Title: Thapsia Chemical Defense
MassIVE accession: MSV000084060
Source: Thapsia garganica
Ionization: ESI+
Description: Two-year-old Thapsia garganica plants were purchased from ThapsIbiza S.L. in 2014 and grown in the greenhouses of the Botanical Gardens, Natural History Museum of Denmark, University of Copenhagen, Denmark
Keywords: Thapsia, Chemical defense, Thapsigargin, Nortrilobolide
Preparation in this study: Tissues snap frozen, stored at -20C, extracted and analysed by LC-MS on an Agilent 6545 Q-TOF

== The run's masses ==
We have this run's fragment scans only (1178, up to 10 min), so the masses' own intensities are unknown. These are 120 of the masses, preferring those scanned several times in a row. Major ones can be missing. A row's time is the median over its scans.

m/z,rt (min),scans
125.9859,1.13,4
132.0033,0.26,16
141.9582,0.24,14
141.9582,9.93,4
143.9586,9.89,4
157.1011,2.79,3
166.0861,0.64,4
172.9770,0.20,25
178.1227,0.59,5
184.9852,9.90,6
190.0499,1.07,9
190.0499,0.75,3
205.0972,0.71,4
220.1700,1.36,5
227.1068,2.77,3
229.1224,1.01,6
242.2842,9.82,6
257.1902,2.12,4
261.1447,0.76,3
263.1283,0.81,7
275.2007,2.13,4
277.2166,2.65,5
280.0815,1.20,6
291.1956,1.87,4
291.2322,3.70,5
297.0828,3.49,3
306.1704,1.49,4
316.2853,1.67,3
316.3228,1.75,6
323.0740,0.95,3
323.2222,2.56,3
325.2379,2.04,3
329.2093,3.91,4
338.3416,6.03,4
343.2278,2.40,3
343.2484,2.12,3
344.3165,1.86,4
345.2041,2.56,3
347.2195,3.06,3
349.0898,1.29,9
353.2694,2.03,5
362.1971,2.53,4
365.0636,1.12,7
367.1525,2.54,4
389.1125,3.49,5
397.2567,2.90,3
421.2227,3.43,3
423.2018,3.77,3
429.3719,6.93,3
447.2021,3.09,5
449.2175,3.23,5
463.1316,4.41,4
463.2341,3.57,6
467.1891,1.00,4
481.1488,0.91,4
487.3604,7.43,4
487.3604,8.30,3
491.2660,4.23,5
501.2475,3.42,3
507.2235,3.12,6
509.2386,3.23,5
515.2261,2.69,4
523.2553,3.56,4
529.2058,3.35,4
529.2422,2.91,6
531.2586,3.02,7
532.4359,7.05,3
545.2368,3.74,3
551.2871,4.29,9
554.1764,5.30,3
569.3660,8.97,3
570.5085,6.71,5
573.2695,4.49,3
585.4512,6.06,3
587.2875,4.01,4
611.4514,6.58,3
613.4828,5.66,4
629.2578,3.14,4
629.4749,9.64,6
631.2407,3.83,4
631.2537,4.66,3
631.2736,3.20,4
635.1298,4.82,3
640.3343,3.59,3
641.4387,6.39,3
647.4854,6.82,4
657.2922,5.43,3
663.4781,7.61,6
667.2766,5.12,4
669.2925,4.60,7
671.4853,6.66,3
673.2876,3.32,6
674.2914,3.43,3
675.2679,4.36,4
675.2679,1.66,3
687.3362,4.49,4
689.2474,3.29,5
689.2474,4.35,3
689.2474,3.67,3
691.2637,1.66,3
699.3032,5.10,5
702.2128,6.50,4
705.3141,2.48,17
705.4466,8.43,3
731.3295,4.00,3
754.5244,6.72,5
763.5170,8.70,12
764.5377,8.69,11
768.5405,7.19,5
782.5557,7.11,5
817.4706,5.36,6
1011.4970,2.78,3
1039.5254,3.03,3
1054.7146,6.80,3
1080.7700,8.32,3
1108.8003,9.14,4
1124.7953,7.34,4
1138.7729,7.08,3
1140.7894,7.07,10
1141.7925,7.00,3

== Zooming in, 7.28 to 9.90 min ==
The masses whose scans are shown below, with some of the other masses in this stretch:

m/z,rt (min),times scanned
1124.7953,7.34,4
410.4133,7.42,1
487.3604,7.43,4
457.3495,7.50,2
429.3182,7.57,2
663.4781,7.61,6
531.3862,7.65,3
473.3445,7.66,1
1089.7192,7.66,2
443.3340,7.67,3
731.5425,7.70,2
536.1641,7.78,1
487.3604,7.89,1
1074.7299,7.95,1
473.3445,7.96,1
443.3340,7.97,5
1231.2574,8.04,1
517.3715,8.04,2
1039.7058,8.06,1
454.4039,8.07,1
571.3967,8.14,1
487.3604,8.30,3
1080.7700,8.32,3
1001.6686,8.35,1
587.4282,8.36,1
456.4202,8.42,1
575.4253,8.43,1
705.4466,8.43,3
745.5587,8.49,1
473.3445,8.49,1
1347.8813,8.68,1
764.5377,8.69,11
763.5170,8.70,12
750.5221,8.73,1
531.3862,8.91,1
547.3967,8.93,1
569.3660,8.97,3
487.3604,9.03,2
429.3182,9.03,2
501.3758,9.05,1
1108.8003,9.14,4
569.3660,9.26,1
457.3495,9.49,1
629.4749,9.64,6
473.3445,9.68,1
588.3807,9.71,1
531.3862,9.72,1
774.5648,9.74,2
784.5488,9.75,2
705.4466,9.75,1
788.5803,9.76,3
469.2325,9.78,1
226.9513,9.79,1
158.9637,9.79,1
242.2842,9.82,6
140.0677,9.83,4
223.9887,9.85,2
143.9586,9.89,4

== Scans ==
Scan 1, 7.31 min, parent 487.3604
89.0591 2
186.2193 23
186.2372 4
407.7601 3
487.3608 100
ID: Best ion formula, uncertain: C25H52NaO7+. This scan alone may not settle the call.

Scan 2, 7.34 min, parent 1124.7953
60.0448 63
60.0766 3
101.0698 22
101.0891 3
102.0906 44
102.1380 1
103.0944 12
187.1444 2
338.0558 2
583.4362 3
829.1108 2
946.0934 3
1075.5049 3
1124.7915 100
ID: Small ions: 101.0698 C4H9N2O+, 60.0448 C2H6NO+. No confident formula. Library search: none.

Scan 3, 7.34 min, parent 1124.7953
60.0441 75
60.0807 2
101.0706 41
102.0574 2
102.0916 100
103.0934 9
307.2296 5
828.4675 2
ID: Small ions: 102.0916 C5H12NO+, 101.0706 C4H9N2O+, 60.0441 C2H6NO+. No confident formula. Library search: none.

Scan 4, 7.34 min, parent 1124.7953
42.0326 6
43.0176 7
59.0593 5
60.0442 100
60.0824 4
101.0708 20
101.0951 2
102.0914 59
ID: Small ions: 102.0914 C5H12NO+, 101.0708 C4H9N2O+, 60.0442 C2H6NO+, 43.0176 C2H3O+, 42.0326 C2H4N+. No confident formula. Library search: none.

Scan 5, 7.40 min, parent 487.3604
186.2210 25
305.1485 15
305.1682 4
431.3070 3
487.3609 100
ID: Best ion formula, uncertain: C25H52NaO7+. This scan alone may not settle the call.

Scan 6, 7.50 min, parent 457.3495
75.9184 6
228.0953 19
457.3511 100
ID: Ion C24H50NaO6+, likely [M+Na]+ of C24H50O6; structure open. This scan alone may not settle the call. Estimated probability 0.89.
Chance of each structure for C24H50O6 [M+Na]+:
28% CCCCCCCCCCCCCCOCCOCCOCCOCCOCCO
72% not listed

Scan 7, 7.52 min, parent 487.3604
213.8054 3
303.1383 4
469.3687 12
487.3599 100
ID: Best ion formula, uncertain: C25H52NaO7+. This scan alone may not settle the call.

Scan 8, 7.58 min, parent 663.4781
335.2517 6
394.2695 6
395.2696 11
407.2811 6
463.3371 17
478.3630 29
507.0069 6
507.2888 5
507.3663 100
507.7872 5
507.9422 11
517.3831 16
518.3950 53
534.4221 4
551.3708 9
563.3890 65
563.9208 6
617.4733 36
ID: Best ion formula, uncertain: C37H68NaO8+. Estimated probability 0.54.
Chance of each structure for C37H68O8 [M+Na]+:
12% 6,16,22,32-tetrahydroxyheptatriacontane-8,14,24,30-tetrone, CCCCCC(O)CC(=O)CCCCCC(=O)CC(O)CCCCCC(O)CC(=O)CCCCCC(=O)CC(O)CCCCC
88% not listed
Peaks:
507.2888 C26H44NaO8+ loss of C11H24
517.3831 C30H54NaO5+ loss of C7H14O3
563.3890 C31H56NaO7+ loss of C6H12O
617.4733 C36H66NaO6+ loss of CH2O2

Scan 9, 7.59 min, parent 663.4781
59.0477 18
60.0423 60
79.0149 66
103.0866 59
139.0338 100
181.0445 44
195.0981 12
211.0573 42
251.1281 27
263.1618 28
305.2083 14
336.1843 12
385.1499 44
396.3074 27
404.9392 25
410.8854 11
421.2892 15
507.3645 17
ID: Small ions: 103.0866 C4H11N2O+, 59.0477 C3H7O+. No confident formula. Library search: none.

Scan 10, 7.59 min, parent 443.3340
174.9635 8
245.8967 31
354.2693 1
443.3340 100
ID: Best ion formula, uncertain: C23H48NaO6+. This scan alone may not settle the call.

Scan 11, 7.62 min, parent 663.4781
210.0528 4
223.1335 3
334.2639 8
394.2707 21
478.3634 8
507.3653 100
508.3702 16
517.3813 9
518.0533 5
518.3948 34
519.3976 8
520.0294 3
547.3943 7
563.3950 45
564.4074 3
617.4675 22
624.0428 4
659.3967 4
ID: Best ion formula, uncertain: C37H68NaO8+. Estimated probability 0.54.
Chance of each structure for C37H68O8 [M+Na]+:
12% 6,16,22,32-tetrahydroxyheptatriacontane-8,14,24,30-tetrone, CCCCCC(O)CC(=O)CCCCCC(=O)CC(O)CCCCCC(O)CC(=O)CCCCCC(=O)CC(O)CCCCC
88% not listed
Peaks:
394.2707 C23H38O5+•
517.3813 C30H54NaO5+ loss of C7H14O3
547.3943 C31H56NaO6+ loss of C6H12O2

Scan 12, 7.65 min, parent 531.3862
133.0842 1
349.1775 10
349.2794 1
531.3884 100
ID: The ion is C27H56NaO8+. This ion alone may not settle the call.

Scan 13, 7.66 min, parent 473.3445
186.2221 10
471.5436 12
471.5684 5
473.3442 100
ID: Best ion formula, uncertain: C24H50NaO7+. This scan alone may not settle the call.

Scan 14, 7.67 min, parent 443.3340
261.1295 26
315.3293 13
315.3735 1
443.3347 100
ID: Best ion formula, uncertain: C23H48NaO6+. Estimated probability 0.72.
Chance of each structure for C23H48O6 [M+Na]+:
28% 2-[2-[2-[2-(2-tridecoxyethoxy)ethoxy]ethoxy]ethoxy]ethanol, CCCCCCCCCCCCCOCCOCCOCCOCCOCCO
72% not listed
Peaks:
261.1295 C10H22NaO6+ loss of C13H26
443.3347 C23H48NaO6+ precursor

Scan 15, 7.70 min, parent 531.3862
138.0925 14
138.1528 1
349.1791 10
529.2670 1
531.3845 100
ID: The ion is C27H56NaO8+. This ion alone may not settle the call.

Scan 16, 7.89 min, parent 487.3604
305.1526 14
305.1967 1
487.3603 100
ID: Best ion formula, uncertain: C25H52NaO7+. This scan alone may not settle the call.

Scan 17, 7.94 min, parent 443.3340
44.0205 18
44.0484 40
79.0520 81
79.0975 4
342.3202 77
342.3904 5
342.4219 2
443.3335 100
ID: Best ion formula, uncertain: C23H48NaO6+. This scan alone may not settle the call.

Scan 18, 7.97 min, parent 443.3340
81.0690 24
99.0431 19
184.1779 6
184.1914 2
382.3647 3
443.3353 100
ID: Best ion formula, uncertain: C23H48NaO6+. This scan alone may not settle the call. Estimated probability 0.86.
Chance of each structure for C23H48O6 [M+Na]+:
22% 2-[2-[2-[2-(2-tridecoxyethoxy)ethoxy]ethoxy]ethoxy]ethanol, CCCCCCCCCCCCCOCCOCCOCCOCCOCCO
5% CCCCCCCCCC(CCC)OCCOCCOCCOCCOCCO
3% CC(C)CCCCCCCCCCOCCOCCOCCOCCOCCO
3% CCCCCCCCC(CCCC)OCCOCCOCCOCCOCCO
3% CCCCCCCC(CCCCC)OCCOCCOCCOCCOCCO
64% not listed
Peaks:
81.0690 C6H9+
99.0431 C5H7O2+
443.3353 C23H48NaO6+ precursor

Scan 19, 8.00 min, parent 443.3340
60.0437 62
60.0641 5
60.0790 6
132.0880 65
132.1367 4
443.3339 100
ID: Best ion formula, uncertain: C23H48NaO6+. This scan alone may not settle the call. Some main peaks are unassigned, so the spectrum may be mixed.

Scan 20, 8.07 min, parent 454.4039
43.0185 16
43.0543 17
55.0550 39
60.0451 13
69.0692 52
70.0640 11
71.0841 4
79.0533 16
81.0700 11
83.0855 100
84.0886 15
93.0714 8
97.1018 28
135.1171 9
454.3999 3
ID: Best ion formula, uncertain: C31H52NO+. Estimated probability 0.84.
Peaks:
43.0185 C2H3O+
43.0543 C3H7+
55.0550 C4H7+
60.0451 C2H6NO+
69.0692 C5H9+
70.0640 C4H8N+
71.0841 C5H11+
79.0533 C6H7+
81.0700 C6H9+
83.0855 C6H11+
97.1018 C7H13+
135.1171 C10H15+
454.3999 C31H52NO+ precursor

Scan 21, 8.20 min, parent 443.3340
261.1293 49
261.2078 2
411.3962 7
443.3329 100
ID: Best ion formula, uncertain: C23H48NaO6+. Estimated probability 0.89.
Chance of each structure for C23H48O6 [M+Na]+:
28% 2-[2-[2-[2-(2-tridecoxyethoxy)ethoxy]ethoxy]ethoxy]ethanol, CCCCCCCCCCCCCOCCOCCOCCOCCOCCO
5% CC(C)CCCCCCCCCCOCCOCCOCCOCCOCCO
4% CCCCCCCCCC(CCC)OCCOCCOCCOCCOCCO
63% not listed
Peaks:
261.1293 C10H22NaO6+ loss of C13H26
443.3329 C23H48NaO6+ precursor

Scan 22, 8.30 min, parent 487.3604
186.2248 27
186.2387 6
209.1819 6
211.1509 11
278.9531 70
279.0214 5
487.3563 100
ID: Best ion formula, uncertain: C25H52NaO7+. This scan alone may not settle the call. Some main peaks are unassigned, so the spectrum may be mixed.

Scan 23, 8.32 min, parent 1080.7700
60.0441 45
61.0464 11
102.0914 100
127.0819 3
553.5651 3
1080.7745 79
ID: Small ions: 102.0914 C5H12NO+, 60.0441 C2H6NO+. No confident formula. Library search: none.

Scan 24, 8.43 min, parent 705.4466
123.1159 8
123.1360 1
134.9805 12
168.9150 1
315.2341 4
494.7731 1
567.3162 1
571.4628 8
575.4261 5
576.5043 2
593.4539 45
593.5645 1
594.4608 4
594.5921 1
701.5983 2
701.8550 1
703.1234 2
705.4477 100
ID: The ion is C38H67NaO8P+.

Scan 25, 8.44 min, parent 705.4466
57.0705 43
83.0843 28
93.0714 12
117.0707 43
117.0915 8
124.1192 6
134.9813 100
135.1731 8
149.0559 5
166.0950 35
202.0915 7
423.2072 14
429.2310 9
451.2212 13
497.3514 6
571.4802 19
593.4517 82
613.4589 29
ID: Ion C38H67NaO8P+, likely [M+Na]+ of C38H67O8P; structure open. Estimated probability 0.77.
Chance of each structure for C38H67O8P [M+Na]+:
44% CCCC=CCC=CCCCCCCCC(=O)OC(COC(=O)CCCCCCC=CCCC=CCCCCC)COP(=O)(O)OC
56% not listed
Peaks:
57.0705 C4H9+
83.0843 C6H11+
117.0915 C6H13O2+
134.9813 CH5NaO4P+
149.0559 C7H10NaO2+
423.2072 C17H37NaO8P+

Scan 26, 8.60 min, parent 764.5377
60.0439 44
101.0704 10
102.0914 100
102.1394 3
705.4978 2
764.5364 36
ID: Small ions: 101.0704 C4H9N2O+, 60.0439 C2H6NO+. No confident formula. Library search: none.

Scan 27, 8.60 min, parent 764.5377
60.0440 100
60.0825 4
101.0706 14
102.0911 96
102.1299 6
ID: Small ions: 101.0706 C4H9N2O+, 60.0440 C2H6NO+. No confident formula. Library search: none.

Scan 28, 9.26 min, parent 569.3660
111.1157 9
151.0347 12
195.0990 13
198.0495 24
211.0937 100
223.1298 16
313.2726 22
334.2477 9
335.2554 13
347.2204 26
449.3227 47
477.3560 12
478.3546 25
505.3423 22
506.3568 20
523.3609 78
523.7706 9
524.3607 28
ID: Neutral losses: CH2O2 to 523.3609. Small ions: 111.1157 C8H15+. No confident formula. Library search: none.

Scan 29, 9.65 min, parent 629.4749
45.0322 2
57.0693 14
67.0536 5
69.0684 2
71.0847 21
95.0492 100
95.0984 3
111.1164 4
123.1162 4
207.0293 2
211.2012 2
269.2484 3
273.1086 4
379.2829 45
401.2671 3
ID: Best ion formula, uncertain: C37H66NaO6+.
Peaks:
57.0693 C4H9+
67.0536 C5H7+
71.0847 C5H11+
95.0492 C6H7O+
273.1086 C14H18NaO4+

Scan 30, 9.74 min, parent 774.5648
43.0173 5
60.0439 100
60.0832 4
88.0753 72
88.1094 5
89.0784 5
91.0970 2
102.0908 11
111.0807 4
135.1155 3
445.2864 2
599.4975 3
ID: Probably PS 36:0, C42H82NO10P, as [M+H-H2O]+. This scan alone may not settle the call. Estimated probability 0.75.
Peaks:
43.0173 C2H3O+
60.0439 C2H6NO+
88.0753 C4H10NO+
102.0908 C5H12NO+

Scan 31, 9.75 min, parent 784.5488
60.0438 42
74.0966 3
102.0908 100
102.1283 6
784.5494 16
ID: Best ion formula, uncertain: C43H79NO9P+.
Peaks:
60.0438 C2H6NO+
102.0908 C5H12NO+
102.1283 C6H16N+
784.5494 C43H79NO9P+ precursor

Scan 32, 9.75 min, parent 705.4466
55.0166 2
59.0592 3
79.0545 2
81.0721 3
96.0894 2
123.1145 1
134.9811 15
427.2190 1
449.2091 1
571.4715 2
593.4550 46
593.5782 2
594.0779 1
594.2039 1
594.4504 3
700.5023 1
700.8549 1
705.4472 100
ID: The ion is C38H67NaO8P+.

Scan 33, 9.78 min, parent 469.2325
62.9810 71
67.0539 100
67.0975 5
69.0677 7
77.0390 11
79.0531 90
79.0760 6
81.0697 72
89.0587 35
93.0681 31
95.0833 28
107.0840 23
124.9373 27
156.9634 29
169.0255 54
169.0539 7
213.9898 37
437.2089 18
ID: Small ions: 89.0587 C4H9O2+, 81.0697 C6H9+, 77.0390 C6H5+, 67.0539 C5H7+. No confident formula. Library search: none.

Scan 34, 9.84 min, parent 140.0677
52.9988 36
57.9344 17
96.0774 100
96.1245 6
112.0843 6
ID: Best ion formula, uncertain: C5H11NNaO2+. Estimated probability 0.54.
Chance of each structure for C5H11NO2 [M+Na]+:
28% Amyl nitrite, CC(C)CCON=O
72% not listed
Peaks:
52.9988 CH2NaO+ loss of C4H9NO
96.0774 C4H11NNa+ loss of CO2

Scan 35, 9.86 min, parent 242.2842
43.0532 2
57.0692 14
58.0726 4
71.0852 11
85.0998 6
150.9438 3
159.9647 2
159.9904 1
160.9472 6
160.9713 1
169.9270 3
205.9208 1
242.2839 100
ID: The ion is C16H36N+. Estimated probability 0.97. Likely class: Organonitrogen compounds. This scan alone may not settle the call.
Peaks:
43.0532 C3H7+ loss of C13H29N
57.0692 C4H9+ loss of C12H27N
71.0852 C5H11+ loss of C11H25N
85.0998 C6H13+ loss of C10H23N
242.2839 C16H36N+ precursor

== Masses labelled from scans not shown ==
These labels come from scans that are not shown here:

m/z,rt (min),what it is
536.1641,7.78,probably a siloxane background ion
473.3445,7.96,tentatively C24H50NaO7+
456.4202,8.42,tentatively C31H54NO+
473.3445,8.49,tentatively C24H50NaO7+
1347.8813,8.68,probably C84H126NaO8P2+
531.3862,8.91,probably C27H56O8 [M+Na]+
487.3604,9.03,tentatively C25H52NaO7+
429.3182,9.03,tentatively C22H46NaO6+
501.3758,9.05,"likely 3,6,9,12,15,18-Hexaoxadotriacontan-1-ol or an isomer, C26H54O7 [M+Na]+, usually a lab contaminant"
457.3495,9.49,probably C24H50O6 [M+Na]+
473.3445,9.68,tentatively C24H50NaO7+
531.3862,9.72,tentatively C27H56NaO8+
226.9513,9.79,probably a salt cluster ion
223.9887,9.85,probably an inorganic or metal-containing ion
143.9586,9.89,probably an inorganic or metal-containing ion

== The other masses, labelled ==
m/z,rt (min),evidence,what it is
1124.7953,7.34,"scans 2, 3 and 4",no label
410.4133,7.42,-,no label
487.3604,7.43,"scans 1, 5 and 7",tentatively C25H52NaO7+
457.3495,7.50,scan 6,probably C24H50O6 [M+Na]+
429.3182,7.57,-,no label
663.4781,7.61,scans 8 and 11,tentatively C37H68NaO8+
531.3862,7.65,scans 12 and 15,probably C27H56NaO8+
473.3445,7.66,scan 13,tentatively C24H50NaO7+
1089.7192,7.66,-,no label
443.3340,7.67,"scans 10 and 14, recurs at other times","tentatively C23H48NaO6+ (perhaps background, or a peak's tail)"
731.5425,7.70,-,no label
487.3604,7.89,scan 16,tentatively C25H52NaO7+
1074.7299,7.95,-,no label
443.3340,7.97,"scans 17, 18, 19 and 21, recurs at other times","tentatively C23H48NaO6+ (perhaps background, or a peak's tail)"
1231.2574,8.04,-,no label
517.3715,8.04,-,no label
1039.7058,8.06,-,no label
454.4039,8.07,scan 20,tentatively C31H52NO+
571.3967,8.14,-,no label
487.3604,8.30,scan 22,tentatively C25H52NaO7+ (the spectrum may be mixed)
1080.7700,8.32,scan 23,no label
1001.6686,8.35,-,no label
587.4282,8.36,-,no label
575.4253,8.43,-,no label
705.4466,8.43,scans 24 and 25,probably C38H67O8P [M+Na]+
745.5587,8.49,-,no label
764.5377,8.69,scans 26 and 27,no label
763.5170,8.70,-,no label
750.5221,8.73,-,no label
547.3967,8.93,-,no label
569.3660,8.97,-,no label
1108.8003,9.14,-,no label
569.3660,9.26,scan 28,no label
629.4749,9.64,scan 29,tentatively C37H66NaO6+
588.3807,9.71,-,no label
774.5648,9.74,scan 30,"likely PS 36:0, C42H82NO10P [M+H-H2O]+"
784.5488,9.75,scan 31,tentatively C43H79NO9P+
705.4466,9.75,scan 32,probably C38H67NaO8P+
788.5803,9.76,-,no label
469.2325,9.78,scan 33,no label
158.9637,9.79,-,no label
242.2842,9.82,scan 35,probably C16H36N+
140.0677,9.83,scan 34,tentatively C5H11NNaO2+